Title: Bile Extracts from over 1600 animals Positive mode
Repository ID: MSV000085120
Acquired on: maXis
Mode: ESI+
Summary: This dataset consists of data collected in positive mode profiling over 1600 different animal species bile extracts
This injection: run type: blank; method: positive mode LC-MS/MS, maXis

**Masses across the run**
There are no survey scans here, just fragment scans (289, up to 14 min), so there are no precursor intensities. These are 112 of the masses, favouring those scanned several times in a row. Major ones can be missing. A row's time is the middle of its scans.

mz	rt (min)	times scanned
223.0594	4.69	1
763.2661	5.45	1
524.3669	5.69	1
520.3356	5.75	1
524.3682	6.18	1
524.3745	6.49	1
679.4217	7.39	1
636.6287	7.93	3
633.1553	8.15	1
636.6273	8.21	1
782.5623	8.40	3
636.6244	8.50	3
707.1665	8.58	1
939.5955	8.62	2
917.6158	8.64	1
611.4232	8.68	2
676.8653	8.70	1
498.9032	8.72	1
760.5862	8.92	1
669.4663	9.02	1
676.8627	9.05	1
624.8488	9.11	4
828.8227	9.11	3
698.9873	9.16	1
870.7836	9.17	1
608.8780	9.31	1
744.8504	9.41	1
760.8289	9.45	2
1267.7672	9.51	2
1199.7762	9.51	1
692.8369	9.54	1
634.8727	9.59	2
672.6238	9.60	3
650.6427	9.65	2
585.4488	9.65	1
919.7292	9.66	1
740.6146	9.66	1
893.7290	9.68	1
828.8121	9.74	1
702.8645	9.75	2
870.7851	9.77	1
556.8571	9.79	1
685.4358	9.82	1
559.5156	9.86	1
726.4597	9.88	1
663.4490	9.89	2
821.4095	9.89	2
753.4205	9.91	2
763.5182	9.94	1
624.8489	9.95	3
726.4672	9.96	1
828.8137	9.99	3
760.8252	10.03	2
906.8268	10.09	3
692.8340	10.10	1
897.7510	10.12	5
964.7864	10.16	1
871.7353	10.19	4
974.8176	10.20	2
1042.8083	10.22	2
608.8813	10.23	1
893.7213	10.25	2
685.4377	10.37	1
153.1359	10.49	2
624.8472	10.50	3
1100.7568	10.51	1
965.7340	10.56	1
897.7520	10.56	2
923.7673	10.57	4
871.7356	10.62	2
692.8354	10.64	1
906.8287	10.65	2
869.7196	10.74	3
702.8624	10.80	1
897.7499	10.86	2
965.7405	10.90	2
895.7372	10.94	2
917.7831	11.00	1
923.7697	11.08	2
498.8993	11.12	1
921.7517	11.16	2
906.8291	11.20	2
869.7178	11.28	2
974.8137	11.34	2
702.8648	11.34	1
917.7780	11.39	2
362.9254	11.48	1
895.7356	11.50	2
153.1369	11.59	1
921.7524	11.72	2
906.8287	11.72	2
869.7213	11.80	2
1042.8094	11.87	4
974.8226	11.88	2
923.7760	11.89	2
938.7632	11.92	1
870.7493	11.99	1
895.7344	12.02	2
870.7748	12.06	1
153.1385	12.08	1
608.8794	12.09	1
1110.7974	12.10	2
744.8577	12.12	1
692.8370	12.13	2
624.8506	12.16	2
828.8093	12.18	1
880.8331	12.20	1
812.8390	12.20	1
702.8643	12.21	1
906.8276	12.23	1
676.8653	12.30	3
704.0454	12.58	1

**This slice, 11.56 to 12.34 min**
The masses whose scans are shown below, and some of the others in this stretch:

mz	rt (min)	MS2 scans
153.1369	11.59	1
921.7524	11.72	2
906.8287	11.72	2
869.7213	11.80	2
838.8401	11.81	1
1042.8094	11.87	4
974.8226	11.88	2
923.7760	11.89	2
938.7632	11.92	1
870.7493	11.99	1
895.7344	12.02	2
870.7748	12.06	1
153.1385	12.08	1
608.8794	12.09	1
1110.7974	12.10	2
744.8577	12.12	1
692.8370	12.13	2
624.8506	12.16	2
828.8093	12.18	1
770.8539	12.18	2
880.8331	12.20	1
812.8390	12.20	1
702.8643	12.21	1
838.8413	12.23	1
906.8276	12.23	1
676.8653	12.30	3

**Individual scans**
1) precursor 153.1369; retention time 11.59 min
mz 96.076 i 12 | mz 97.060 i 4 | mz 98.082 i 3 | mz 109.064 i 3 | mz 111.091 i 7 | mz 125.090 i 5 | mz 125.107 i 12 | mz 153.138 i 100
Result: Composition C9H17N2+; not identified further. A better scan would help confirm this.

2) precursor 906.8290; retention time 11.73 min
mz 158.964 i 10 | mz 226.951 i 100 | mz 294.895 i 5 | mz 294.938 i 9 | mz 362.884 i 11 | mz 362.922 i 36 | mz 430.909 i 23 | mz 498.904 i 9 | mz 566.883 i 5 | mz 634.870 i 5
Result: Reads as salt cluster ion.

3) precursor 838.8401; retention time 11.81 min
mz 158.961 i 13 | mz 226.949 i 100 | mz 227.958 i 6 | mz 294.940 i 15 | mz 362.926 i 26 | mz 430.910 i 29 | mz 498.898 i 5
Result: Reads as salt cluster ion.

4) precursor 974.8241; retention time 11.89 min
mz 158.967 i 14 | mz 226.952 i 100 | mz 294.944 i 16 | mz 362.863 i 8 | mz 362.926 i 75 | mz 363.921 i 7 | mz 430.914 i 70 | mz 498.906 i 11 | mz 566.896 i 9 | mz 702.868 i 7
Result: Ion formula probably C63H108NO6+. A better scan would help confirm this. Some main peaks are unassigned, so the spectrum may be mixed.

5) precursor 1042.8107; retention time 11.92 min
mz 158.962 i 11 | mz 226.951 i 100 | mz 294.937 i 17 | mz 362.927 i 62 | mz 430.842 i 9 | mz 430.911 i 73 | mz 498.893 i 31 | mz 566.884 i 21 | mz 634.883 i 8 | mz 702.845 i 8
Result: Likely salt cluster ion: C15H13O28F3Na15+.

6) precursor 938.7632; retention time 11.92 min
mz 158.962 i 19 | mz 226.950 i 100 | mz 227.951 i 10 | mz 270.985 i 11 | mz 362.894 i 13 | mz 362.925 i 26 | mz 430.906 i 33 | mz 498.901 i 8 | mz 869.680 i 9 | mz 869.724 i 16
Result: Likely salt cluster ion: C10H17O27P2Na10K2+. A better scan would help confirm this.

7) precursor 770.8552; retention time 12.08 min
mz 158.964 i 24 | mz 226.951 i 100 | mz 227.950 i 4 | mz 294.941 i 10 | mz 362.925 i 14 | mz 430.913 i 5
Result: Reads as salt cluster ion. A better scan would help confirm this.

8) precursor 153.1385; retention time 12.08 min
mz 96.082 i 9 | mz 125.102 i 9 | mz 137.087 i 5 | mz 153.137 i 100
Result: Ion formula probably C9H17N2+.

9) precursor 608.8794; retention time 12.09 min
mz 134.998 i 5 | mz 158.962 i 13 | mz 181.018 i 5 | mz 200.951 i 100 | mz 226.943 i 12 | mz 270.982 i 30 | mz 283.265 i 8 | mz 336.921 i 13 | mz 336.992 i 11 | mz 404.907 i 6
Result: Reads as inorganic or metal-containing ion.

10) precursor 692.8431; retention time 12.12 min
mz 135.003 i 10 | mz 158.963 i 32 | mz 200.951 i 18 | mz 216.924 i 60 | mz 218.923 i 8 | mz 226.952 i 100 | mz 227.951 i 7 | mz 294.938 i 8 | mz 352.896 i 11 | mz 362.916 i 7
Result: Reads as inorganic or metal-containing ion.

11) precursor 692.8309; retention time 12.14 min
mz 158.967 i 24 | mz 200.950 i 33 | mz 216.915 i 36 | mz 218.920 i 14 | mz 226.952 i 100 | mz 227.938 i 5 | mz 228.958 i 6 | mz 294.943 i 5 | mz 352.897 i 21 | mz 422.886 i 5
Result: Reads as inorganic or metal-containing ion.

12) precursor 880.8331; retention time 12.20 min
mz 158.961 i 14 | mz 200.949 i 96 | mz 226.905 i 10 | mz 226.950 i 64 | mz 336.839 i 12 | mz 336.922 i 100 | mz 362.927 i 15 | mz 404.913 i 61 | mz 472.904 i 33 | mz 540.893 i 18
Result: Likely salt cluster ion: C10H15O26PNa13+.

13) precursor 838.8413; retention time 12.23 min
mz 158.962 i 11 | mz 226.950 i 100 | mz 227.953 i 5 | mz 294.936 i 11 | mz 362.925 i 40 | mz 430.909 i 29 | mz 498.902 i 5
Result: Reads as salt cluster ion.

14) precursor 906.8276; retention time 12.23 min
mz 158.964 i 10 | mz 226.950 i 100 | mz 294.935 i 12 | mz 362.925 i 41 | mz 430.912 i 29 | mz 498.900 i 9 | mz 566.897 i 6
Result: Reads as salt cluster ion.

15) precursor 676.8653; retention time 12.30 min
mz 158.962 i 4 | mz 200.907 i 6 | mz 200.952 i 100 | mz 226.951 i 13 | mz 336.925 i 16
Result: Reads as inorganic or metal-containing ion.

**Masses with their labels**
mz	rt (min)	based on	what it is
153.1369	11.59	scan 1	probably C9H17N2+
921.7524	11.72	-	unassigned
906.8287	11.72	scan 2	probably a salt cluster ion
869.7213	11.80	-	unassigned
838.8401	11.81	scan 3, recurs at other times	probably a salt cluster ion (perhaps background, or a peak's tail)
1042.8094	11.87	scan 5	probably a salt cluster ion
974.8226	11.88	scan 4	tentatively C63H108NO6+ (the spectrum may be mixed)
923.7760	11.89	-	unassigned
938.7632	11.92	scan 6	probably a salt cluster ion
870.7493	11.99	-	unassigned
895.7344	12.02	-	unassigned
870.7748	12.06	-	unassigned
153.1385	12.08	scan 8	tentatively C9H17N2+
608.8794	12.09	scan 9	probably an inorganic or metal-containing ion
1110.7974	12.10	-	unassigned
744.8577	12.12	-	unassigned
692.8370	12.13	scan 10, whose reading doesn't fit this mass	unassigned
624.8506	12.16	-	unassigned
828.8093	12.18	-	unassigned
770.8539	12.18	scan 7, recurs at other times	probably a salt cluster ion (perhaps background, or a peak's tail)
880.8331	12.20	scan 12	probably a salt cluster ion
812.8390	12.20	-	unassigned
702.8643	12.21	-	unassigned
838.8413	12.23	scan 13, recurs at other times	probably a salt cluster ion (perhaps background, or a peak's tail)
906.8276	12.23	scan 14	probably a salt cluster ion
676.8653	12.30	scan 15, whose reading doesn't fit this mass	unassigned